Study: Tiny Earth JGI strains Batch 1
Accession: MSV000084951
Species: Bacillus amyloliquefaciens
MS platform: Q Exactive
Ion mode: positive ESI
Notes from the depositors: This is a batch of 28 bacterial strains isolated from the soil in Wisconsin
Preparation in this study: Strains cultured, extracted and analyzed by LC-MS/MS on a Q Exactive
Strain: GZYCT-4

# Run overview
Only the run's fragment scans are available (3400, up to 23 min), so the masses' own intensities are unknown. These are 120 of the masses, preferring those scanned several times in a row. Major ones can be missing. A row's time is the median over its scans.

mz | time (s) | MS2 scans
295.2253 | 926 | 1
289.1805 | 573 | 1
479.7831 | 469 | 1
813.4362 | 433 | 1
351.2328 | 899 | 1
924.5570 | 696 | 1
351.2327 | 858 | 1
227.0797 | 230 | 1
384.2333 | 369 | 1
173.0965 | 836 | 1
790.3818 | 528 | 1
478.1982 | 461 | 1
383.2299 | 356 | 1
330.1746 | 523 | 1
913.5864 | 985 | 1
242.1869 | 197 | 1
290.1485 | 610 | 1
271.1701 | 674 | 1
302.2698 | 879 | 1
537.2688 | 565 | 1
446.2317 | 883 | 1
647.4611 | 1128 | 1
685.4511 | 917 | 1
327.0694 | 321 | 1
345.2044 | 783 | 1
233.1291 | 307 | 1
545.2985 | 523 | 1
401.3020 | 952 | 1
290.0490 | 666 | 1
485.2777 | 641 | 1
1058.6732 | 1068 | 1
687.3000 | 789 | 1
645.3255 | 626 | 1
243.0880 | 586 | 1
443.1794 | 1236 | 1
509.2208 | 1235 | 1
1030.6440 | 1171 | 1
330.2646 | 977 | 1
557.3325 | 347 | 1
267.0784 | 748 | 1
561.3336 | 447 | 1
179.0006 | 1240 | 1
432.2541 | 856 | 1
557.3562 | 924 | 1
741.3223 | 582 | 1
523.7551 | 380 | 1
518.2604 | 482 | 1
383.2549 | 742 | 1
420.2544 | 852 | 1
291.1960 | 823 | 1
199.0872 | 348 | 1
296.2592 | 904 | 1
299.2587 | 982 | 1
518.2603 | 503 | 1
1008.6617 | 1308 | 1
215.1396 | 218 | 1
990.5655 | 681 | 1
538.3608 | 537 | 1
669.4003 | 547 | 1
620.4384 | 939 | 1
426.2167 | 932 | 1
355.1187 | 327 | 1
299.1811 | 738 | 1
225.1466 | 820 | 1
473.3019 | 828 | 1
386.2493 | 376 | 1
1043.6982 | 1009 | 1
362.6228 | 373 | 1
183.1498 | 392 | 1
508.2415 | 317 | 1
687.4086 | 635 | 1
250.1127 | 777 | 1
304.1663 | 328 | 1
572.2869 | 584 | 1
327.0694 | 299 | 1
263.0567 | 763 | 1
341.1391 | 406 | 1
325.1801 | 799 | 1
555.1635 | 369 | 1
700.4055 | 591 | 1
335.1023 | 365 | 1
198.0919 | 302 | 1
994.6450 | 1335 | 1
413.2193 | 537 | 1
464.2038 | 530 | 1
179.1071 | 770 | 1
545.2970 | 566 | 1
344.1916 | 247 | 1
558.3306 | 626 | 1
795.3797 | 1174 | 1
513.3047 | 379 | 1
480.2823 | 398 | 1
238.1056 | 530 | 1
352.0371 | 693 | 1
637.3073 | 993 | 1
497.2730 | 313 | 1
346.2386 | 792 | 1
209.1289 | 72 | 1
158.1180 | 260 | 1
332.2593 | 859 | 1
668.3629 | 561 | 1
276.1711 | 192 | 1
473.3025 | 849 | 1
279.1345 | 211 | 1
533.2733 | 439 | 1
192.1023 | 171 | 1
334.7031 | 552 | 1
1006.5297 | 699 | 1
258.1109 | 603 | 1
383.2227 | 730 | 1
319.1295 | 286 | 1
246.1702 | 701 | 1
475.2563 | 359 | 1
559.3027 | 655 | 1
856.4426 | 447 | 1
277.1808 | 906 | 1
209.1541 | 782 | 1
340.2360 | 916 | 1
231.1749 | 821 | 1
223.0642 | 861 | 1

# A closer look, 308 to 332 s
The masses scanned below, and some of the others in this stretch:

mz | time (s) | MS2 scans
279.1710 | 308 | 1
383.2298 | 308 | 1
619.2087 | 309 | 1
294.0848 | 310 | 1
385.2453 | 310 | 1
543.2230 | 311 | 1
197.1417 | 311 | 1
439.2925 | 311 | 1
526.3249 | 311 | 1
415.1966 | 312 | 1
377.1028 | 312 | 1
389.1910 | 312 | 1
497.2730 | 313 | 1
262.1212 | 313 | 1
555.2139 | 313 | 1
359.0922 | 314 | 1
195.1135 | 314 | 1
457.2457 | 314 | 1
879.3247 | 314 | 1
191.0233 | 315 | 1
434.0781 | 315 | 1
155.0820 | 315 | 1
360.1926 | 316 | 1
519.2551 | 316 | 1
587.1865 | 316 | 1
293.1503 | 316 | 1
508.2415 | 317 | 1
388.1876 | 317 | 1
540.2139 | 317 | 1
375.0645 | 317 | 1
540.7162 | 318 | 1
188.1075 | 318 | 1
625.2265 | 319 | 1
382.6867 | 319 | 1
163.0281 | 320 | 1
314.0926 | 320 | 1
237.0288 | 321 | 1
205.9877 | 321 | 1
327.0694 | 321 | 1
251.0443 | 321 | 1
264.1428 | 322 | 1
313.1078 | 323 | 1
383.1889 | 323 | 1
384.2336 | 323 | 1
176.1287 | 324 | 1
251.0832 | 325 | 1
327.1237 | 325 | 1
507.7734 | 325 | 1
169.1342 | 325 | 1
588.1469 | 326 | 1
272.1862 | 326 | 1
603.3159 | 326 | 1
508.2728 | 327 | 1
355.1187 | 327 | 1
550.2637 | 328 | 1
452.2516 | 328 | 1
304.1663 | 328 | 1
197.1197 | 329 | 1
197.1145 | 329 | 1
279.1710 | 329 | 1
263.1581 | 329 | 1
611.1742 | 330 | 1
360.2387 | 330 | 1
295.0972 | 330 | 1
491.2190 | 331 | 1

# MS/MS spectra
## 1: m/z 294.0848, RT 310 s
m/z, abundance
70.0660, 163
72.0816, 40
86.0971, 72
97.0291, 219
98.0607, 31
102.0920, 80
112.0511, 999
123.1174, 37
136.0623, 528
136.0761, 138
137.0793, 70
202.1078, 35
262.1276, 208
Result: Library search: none. No formula scored well. By mass alone: 136.0761 C8H10NO+, 136.0623 C5H6N5+, 112.0511 C4H6N3O+, 102.0920 C5H12NO+, 97.0291 C5H5O2+, 86.0971 C5H12N+. Commonly read as 136.0623 (protonated adenine), though other structures fit.

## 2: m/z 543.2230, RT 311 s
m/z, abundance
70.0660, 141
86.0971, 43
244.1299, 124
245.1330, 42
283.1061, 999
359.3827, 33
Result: [2M+Na]+ of C14H16N2O3: cyclo(tyrosyl-prolyl), O=C1NC(Cc2ccc(O)cc2)C(=O)N2CCCC12, or an isomer much like it. Another ion of the same compound would help confirm this. Estimated probability 0.92.
Annotated peaks:
70.0660 C4H8N+
86.0971 C5H12N+
244.1299 C10H18N3O4+
283.1061 C14H16N2NaO3+

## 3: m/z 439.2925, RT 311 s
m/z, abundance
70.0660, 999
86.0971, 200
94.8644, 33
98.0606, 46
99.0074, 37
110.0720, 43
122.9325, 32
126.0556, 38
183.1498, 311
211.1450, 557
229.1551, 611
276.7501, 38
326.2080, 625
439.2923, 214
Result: Ion C22H39N4O5+, likely [M+H]+ of C22H38N4O5; structure open. Estimated probability 1.00.
Possible structures for C22H38N4O5 [M+H]+ (probability):
CC(C)CC(N)C(=O)N1CCCC1C(=O)N1CCCC1C(=O)NC(CC(C)C)C(=O)O, p=4%
CCC(C)C(NC(=O)C1CCCN1C(=O)C1CCCN1C(=O)C(N)CC(C)C)C(=O)O (in silico), p=4%
CCC(C)C(N)C(=O)N1CCCC1C(=O)N1CCCC1C(=O)NC(C(=O)O)C(C)CC (in silico), p=3%
CCC(C)C(N)C(=O)N1CCCC1C(=O)N1CCCC1C(=O)NC(CC(C)C)C(=O)O (in silico), p=3%
other, p=86%
Annotated peaks:
70.0660 C4H8N+
86.0971 C5H12N+
98.0606 C5H8NO+
110.0720 C5H8N3+
183.1498 C10H19N2O+
211.1450 C11H19N2O2+
229.1551 C11H21N2O3+
326.2080 C16H28N3O4+
439.2923 precursor

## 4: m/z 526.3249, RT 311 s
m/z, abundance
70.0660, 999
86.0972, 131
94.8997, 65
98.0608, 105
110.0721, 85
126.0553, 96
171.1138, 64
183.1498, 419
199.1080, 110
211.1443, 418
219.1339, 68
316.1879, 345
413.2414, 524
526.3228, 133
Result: Ion C25H44N5O7+, likely [M+H]+ of C25H43N5O7; structure open. Estimated probability 0.98.
Possible structures for C25H43N5O7 [M+H]+ (probability):
CCC(C)C(N)C(=O)N1CCCC1C(=O)N1CCCC1C(=O)NC(C(=O)NC(C(=O)O)C(C)C)C(C)O (in silico), p=7%
CC(C)CC(N)C(=O)N1CCCC1C(=O)N1CCCC1C(=O)NC(C(=O)NC(C(=O)O)C(C)C)C(C)O (in silico), p=5%
other, p=88%
Annotated peaks:
70.0660 C4H8N+
86.0972 C5H12N+
98.0608 C5H8NO+
110.0721 C5H8N3+
126.0553 C6H8NO2+
171.1138 C8H15N2O2+
183.1498 C10H19N2O+
199.1080 C9H15N2O3+
211.1443 C11H19N2O2+
219.1339 C9H19N2O4+
316.1879 C14H26N3O5+
413.2414 C19H33N4O6+
526.3228 precursor

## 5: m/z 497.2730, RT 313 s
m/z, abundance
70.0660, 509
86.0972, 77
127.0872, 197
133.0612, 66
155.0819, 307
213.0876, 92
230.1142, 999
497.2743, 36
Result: [M+H]+ of C22H36N6O7; a weak lead is CCC(C)C(NC(=O)C1CCCN1C(=O)CN)C(=O)N1CCCC1C(=O)NC(CC(N)=O)C(=O)O or something close to it. Estimated probability 0.52.
Possible structures for C22H36N6O7 [M+H]+ (probability):
CCC(C)C(NC(=O)C1CCCN1C(=O)CN)C(=O)N1CCCC1C(=O)NC(CC(N)=O)C(=O)O, p=20%
CC(C)CC(NC(=O)C1CCCN1C(=O)CN)C(=O)N1CCCC1C(=O)NC(CC(N)=O)C(=O)O (in silico), p=6%
other, p=74%
Annotated peaks:
70.0660 C4H8N+
86.0972 C5H12N+
127.0872 C6H11N2O+
133.0612 C4H9N2O3+
155.0819 C7H11N2O2+
213.0876 C9H13N2O4+
230.1142 C9H16N3O4+
497.2743 precursor

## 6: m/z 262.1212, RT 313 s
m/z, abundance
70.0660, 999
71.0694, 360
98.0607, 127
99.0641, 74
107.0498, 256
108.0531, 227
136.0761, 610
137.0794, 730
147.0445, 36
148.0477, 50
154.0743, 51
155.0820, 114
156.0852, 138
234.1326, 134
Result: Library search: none. No formula scored well. By mass alone: 155.0820 C7H11N2O2+, 136.0761 C8H10NO+, 107.0498 C7H7O+, 98.0607 C5H8NO+. Commonly read as 136.0761 (tyrosine immonium), though other structures fit.

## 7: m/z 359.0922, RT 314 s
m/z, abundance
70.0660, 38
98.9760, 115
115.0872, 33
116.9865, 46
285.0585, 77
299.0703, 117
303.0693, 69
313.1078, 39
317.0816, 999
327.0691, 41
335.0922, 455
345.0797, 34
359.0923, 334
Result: Ion formula probably C22H15O5+. Estimated probability 0.66.
Annotated peaks:
317.0816 C20H13O4+ loss of C2H2O
359.0923 precursor

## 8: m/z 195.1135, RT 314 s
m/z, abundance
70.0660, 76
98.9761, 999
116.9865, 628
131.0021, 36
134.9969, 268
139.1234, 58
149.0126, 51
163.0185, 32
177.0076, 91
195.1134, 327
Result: Ion formula probably C10H15N2O2+. Much of the strong signal is not assigned to this ion.

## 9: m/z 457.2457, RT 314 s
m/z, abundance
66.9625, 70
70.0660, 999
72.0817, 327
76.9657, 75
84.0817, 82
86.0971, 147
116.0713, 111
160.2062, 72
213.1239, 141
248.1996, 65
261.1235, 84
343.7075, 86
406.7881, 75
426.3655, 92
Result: Ion C24H33N4O5+, likely [M+H]+ of C24H32N4O5; structure open. Estimated probability 0.76.
Annotated peaks:
70.0660 C4H8N+
72.0817 C4H10N+
84.0817 C5H10N+
86.0971 C5H12N+
116.0713 C5H10NO2+
213.1239 C10H17N2O3+
261.1235 C14H17N2O3+

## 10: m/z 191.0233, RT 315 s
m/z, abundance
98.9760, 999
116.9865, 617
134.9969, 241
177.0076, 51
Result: Likely calcium adduct ion: CaC5H11O5+. Estimated probability 0.88.

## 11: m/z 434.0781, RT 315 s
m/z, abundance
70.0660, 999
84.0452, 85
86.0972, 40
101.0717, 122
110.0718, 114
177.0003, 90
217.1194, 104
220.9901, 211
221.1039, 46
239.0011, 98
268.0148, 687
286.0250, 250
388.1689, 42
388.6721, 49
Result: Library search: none. No formula scored well. By mass alone: 110.0718 C5H8N3+, 101.0717 C4H9N2O+, 84.0452 C4H6NO+.

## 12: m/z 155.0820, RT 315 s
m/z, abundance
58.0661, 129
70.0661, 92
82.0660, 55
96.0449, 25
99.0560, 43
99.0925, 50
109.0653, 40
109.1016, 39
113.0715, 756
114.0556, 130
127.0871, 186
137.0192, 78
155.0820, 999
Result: The ion is C7H11N2O2+. Estimated probability 1.00.
Annotated peaks:
58.0661 C3H8N+ loss of C4H3NO2
70.0661 C4H8N+ loss of C3H3NO2
82.0660 C5H8N+ loss of C2H3NO2
99.0560 C4H7N2O+ loss of C3H4O
99.0925 C5H11N2+ loss of C2O2
113.0715 C5H9N2O+ loss of C2H2O
114.0556 C5H8NO2+ loss of C2H3N
127.0871 C6H11N2O+ loss of CO
155.0820 precursor

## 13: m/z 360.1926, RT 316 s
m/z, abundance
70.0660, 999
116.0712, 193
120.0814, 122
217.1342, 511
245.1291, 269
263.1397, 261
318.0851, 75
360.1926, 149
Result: [M+H]+ of C19H25N3O4; a weak lead is Pro-Pro-Phe, O=C(O)C(Cc1ccccc1)NC(=O)C1CCCN1C(=O)C1CCCN1 or something close to it. Estimated probability 0.52.
Possible structures for C19H25N3O4 [M+H]+ (probability):
Pro-Pro-Phe, O=C(O)C(Cc1ccccc1)NC(=O)C1CCCN1C(=O)C1CCCN1, p=34%
Pro-Phe-Pro, O=C(NC(Cc1ccccc1)C(=O)N1CCCC1C(=O)O)C1CCCN1, p=4%
other, p=62%
Annotated peaks:
70.0660 C4H8N+
116.0712 C5H10NO2+
120.0814 C8H10N+
217.1342 C13H17N2O+
245.1291 C14H17N2O2+
263.1397 C14H19N2O3+ loss of C5H7NO
360.1926 precursor

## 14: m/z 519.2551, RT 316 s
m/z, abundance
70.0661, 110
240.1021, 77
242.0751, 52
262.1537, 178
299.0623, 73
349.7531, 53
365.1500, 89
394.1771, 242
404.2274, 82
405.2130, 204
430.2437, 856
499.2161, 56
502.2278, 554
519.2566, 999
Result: Elutes with scan 5, and the two masses fit one molecule, C22H36N6O7, as [M+H]+ there and [M+Na]+ here. So this ion is probably C22H36N6NaO7+.
Possible structures for C22H36N6O7 [M+Na]+ (probability):
CCC(C)C(NC(=O)C1CCCN1C(=O)CN)C(=O)N1CCCC1C(=O)NC(CC(N)=O)C(=O)O, p=8%
CC(C)CC(NC(=O)C1CCCN1C(=O)CN)C(=O)N1CCCC1C(=O)NC(CC(N)=O)C(=O)O (in silico), p=3%
other, p=89%
Annotated peaks:
70.0661 C4H8N+
240.1021 C15H14NO2+
262.1537 C12H21N3NaO2+
404.2274 C18H31N5NaO4+
405.2130 C18H30N4NaO5+
430.2437 C20H33N5NaO4+ loss of C2H3NO3
502.2278 C22H33N5NaO7+ loss of NH3
519.2566 precursor

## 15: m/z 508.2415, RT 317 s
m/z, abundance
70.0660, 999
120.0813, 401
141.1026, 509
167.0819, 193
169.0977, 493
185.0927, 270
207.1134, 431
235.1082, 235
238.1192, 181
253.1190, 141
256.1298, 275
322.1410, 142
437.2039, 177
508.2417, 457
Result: Ion C23H34N5O8+, likely [M+H]+ of C23H33N5O8; structure open. Estimated probability 0.95.
Possible structures for C23H33N5O8 [M+H]+ (probability):
CC(N)C(=O)N1CCCC1C(=O)NC(CO)C(=O)NC(Cc1ccccc1)C(=O)NC(CO)C(=O)O (in silico), p=20%
other, p=80%
Annotated peaks:
70.0660 C4H8N+
120.0813 C8H10N+
141.1026 C7H13N2O+
167.0819 C8H11N2O2+
169.0977 C8H13N2O2+
185.0927 C8H13N2O3+
207.1134 C11H15N2O2+
235.1082 C12H15N2O3+
238.1192 C11H16N3O3+
253.1190 C12H17N2O4+
256.1298 C11H18N3O4+
322.1410 C15H20N3O5+
437.2039 C20H29N4O7+ loss of C3H5NO
508.2417 precursor

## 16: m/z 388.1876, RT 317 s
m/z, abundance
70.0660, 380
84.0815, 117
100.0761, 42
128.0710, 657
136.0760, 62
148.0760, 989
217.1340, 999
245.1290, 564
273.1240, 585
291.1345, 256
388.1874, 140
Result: Ion formula probably C20H26N3O5+. Estimated probability 0.79. Class: Carboxylic acids and derivatives.
Annotated peaks:
70.0660 C4H8N+
84.0815 C5H10N+
100.0761 C5H10NO+
128.0710 C6H10NO2+
136.0760 C8H10NO+
148.0760 C9H10NO+
217.1340 C13H17N2O+
245.1290 C14H17N2O2+
273.1240 C15H17N2O3+
291.1345 C15H19N2O4+ loss of C5H7NO
388.1874 precursor

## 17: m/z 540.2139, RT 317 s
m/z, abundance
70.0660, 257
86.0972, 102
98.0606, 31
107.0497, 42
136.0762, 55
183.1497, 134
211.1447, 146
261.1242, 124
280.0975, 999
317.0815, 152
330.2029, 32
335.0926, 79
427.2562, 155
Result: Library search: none. Tentative formulas, best first: C31H30N3O6+, score 0.28. By mass alone: 136.0762 C8H10NO+, 86.0972 C5H12N+.

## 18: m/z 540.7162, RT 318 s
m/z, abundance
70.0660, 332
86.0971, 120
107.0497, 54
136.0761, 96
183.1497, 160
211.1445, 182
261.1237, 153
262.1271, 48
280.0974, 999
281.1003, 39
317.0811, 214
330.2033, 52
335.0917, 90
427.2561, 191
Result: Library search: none. No formula scored well. By mass alone: 136.0761 C8H10NO+, 107.0497 C7H7O+, 86.0971 C5H12N+.

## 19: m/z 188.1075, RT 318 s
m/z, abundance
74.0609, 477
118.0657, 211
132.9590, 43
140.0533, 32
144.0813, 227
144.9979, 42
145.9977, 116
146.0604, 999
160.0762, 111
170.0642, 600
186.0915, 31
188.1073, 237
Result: The ion is C12H14NO+. Estimated probability 0.99.
Possible structures for C12H13NO [M+H]+ (probability):
1-propan-2-ylindole-3-carbaldehyde, CC(C)n1cc(C=O)c2ccccc21, p=10%
other, p=90%
Annotated peaks:
74.0609 C3H8NO+
118.0657 C8H8N+ loss of C4H6O
144.0813 C10H10N+ loss of C2H4O
146.0604 C9H8NO+ loss of C3H6
160.0762 C10H10NO+ loss of C2H4
188.1073 precursor

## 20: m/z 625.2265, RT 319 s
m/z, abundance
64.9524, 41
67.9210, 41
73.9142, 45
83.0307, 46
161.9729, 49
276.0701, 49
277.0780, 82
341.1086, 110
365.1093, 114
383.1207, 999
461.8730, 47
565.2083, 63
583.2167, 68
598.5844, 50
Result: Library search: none. Tentative formulas, best first: C31H38NaO12+, score 0.33.

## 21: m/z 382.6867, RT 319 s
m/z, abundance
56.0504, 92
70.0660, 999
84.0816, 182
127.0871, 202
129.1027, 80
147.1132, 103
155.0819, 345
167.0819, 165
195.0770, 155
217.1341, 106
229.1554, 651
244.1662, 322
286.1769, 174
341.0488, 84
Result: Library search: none. No formula scored well. By mass alone: 167.0819 C8H11N2O2+, 155.0819 C7H11N2O2+, 147.1132 C6H15N2O2+, 129.1027 C6H13N2O+, 127.0871 C6H11N2O+, 84.0816 C5H10N+. Commonly read as 84.0816 (lysine or pipecolate immonium), though other structures fit.

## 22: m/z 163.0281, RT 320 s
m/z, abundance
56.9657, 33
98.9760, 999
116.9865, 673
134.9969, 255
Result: Likely inorganic or metal-containing ion. Estimated probability 0.80.

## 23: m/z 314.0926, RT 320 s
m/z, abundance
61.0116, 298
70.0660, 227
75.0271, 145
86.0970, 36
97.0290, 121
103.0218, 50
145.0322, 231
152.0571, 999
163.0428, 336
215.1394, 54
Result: Likely CSCC1OC(n2cnc3c(=O)[nH]c(N)nc32)C(O)C1O (C11H15N5O4S, [M+H]+). Estimated probability 0.73.
Possible structures for C11H15N5O4S [M+H]+ (probability):
CSCC1OC(n2cnc3c(=O)[nH]c(N)nc32)C(O)C1O, p=73%
other, p=27%
Annotated peaks:
61.0116 C2H5S+
70.0660 C4H8N+
75.0271 C3H7S+
97.0290 C5H5O2+
103.0218 C4H7OS+
145.0322 C6H9O2S+
152.0571 C5H6N5O+ protonated guanine
163.0428 C6H11O3S+

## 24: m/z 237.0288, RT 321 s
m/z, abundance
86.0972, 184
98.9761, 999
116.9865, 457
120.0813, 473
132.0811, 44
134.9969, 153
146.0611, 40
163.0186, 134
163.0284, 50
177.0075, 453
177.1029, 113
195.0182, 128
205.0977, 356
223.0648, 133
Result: Likely calcium adduct ion: CaC7H12NO4Na+. A better scan would help confirm this. Estimated probability 0.75.

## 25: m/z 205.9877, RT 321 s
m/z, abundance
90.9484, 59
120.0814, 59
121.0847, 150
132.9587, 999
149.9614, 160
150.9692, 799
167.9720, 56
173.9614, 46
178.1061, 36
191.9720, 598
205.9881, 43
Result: Likely inorganic or metal-containing ion. Estimated probability 0.80.

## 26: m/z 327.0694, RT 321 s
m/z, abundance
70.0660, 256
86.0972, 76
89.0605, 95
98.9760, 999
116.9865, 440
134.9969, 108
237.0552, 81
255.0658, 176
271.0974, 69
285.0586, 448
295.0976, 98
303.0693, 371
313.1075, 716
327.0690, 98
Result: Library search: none. No formula scored well. Losses from the precursor: C2H2O to 285.0586. By mass alone: 89.0605 C4H9O2+, 86.0972 C5H12N+.

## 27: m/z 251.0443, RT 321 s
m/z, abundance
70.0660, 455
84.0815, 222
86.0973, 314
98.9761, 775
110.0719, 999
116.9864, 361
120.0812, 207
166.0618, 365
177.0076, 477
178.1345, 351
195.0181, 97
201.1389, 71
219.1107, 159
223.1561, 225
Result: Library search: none. No formula scored well. By mass alone: 110.0719 C5H8N3+, 84.0815 C5H10N+. Commonly read as 110.0719 (histidine immonium), 84.0815 (lysine or pipecolate immonium), though other structures fit.

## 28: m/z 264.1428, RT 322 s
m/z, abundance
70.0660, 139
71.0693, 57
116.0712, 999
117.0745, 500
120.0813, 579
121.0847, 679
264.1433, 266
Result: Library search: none. No formula scored well. By mass alone: 120.0813 C8H10N+, 116.0712 C5H10NO2+. Commonly read as 120.0813 (phenylalanine immonium), though other structures fit.

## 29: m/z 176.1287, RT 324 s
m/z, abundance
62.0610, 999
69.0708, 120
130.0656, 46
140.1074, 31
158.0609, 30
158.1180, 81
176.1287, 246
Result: Ion C8H18NO3+, likely [M+H]+ of C8H17NO3; structure open. Estimated probability 0.98.
Annotated peaks:
62.0610 C2H8NO+
69.0708 C5H9+
158.1180 C8H16NO2+ loss of H2O
176.1287 precursor

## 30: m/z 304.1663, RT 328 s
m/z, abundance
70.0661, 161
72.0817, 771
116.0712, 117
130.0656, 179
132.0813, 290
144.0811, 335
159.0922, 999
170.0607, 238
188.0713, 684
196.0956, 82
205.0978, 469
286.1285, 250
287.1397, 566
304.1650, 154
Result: Likely Val-trp, CC(C)C(N)C(=O)NC(Cc1c[nH]c2ccccc12)C(=O)O or a close isomer (C16H21N3O3, [M+H]+). Estimated probability 0.74. Class: Carboxylic acids and derivatives.
Annotated peaks:
70.0661 C4H8N+
72.0817 C4H10N+
116.0712 C5H10NO2+
130.0656 C9H8N+
132.0813 C9H10N+
144.0811 C10H10N+
159.0922 C10H11N2+
170.0607 C11H8NO+
188.0713 C11H10NO2+
205.0978 C11H13N2O2+ loss of C5H9NO
287.1397 C16H19N2O3+ loss of NH3
304.1650 precursor

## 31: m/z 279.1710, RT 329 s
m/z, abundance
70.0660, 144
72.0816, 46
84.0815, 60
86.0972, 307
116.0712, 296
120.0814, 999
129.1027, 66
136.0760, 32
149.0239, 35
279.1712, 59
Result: [M+H]+ of C15H22N2O3. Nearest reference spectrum H-Leu-Phe-OH, CC(C)CC(N)C(=O)NC(Cc1ccccc1)C(=O)O; the fit is partial, so an isomer is as likely. The isomer H-Phe-Leu-OH (CC(C)CC(NC(=O)C(N)Cc1ccccc1)C(=O)O) fits about as well.
Annotated peaks:
70.0660 C4H8N+
72.0816 C4H10N+
84.0815 C5H10N+
86.0972 C5H12N+
116.0712 C5H10NO2+
120.0814 C8H10N+
129.1027 C6H13N2O+
136.0760 C8H10NO+
149.0239 C8H5O3+
279.1712 precursor

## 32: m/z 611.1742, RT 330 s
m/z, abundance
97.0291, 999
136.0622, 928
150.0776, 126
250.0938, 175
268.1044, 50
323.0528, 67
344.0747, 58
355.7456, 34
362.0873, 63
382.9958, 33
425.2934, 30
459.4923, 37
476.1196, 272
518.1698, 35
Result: Ion C21H28N10O10P+, likely [M+H]+ of C21H27N10O10P; structure open. Estimated probability 0.96.
Annotated peaks:
97.0291 C5H5O2+
136.0622 C5H6N5+
362.0873 C11H17N5O7P+

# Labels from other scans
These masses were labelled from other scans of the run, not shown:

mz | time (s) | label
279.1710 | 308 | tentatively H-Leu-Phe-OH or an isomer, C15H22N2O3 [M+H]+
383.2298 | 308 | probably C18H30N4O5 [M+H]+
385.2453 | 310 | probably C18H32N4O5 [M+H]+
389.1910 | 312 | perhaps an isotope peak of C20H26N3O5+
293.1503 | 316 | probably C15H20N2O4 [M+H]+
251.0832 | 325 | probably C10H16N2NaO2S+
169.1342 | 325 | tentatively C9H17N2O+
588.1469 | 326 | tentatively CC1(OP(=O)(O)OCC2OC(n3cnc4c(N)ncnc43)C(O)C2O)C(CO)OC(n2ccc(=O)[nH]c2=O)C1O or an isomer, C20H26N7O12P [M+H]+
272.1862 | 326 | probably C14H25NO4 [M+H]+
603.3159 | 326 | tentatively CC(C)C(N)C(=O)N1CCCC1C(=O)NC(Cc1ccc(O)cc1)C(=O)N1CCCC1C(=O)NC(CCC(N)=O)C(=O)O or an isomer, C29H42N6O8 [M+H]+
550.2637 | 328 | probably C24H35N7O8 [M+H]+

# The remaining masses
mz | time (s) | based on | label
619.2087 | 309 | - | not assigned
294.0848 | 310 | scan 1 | not assigned
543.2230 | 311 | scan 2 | likely cyclo(tyrosyl-prolyl) or an isomer, C14H16N2O3 [2M+Na]+
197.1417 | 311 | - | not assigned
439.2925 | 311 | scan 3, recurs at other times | probably C22H38N4O5 [M+H]+ (perhaps background, or a peak's tail)
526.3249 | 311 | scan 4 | probably C25H43N5O7 [M+H]+
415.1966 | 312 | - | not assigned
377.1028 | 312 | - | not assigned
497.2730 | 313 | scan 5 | tentatively CCC(C)C(NC(=O)C1CCCN1C(=O)CN)C(=O)N1CCCC1C(=O)NC(CC(N)=O)C(=O)O or an isomer, C22H36N6O7 [M+H]+
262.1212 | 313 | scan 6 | not assigned
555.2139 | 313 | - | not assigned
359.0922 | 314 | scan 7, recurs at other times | tentatively C22H15O5+ (perhaps background, or a peak's tail)
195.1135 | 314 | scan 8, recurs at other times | tentatively C10H15N2O2+ (the spectrum may be mixed) (perhaps background, or a peak's tail)
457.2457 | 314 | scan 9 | probably C24H32N4O5 [M+H]+
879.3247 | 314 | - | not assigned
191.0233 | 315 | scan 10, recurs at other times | probably a calcium adduct ion (perhaps background, or a peak's tail)
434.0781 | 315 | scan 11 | not assigned
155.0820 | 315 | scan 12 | C7H11N2O2+
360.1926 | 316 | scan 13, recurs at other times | tentatively Pro-Pro-Phe or an isomer, C19H25N3O4 [M+H]+ (perhaps background, or a peak's tail)
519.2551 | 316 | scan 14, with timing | probably [M+Na]+ of the molecule that gives 497.2730 (C22H36N6O7)
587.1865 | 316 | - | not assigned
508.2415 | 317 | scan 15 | probably C23H33N5O8 [M+H]+
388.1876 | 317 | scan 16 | tentatively C20H26N3O5+
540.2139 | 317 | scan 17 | not assigned
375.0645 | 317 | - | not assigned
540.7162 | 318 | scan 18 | not assigned
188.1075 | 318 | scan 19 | C12H14NO+
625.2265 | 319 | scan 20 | not assigned
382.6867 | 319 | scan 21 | not assigned
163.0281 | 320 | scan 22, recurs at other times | probably an inorganic or metal-containing ion (perhaps background, or a peak's tail)
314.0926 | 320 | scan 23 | likely CSCC1OC(n2cnc3c(=O)[nH]c(N)nc32)C(O)C1O, C11H15N5O4S [M+H]+
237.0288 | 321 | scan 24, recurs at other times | probably a calcium adduct ion (perhaps background, or a peak's tail)
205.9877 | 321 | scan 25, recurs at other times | probably an inorganic or metal-containing ion (perhaps background, or a peak's tail)
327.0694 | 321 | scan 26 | not assigned
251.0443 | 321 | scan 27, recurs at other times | not assigned (perhaps background, or a peak's tail)
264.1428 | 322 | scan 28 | not assigned
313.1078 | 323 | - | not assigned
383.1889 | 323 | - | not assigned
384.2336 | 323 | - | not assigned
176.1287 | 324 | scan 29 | probably C8H17NO3 [M+H]+
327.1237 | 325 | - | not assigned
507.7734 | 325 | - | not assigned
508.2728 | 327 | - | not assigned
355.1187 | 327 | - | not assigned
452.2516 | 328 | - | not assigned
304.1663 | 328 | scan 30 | likely Val-trp or an isomer, C16H21N3O3 [M+H]+
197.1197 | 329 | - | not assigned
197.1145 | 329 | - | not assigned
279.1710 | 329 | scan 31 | tentatively H-Leu-Phe-OH or an isomer, C15H22N2O3 [M+H]+
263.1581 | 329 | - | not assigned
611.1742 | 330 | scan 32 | probably C21H27N10O10P [M+H]+
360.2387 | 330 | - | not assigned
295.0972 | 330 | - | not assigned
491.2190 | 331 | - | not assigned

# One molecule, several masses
- At 313 s, 2 masses probably come from one molecule, tentatively CCC(C)C(NC(=O)C1CCCN1C(=O)CN)C(=O)N1CCCC1C(=O)NC(CC(N)=O)C(=O)O or an isomer (C22H36N6O7): 497.2730 [M+H]+ and 519.2551 [M+Na]+.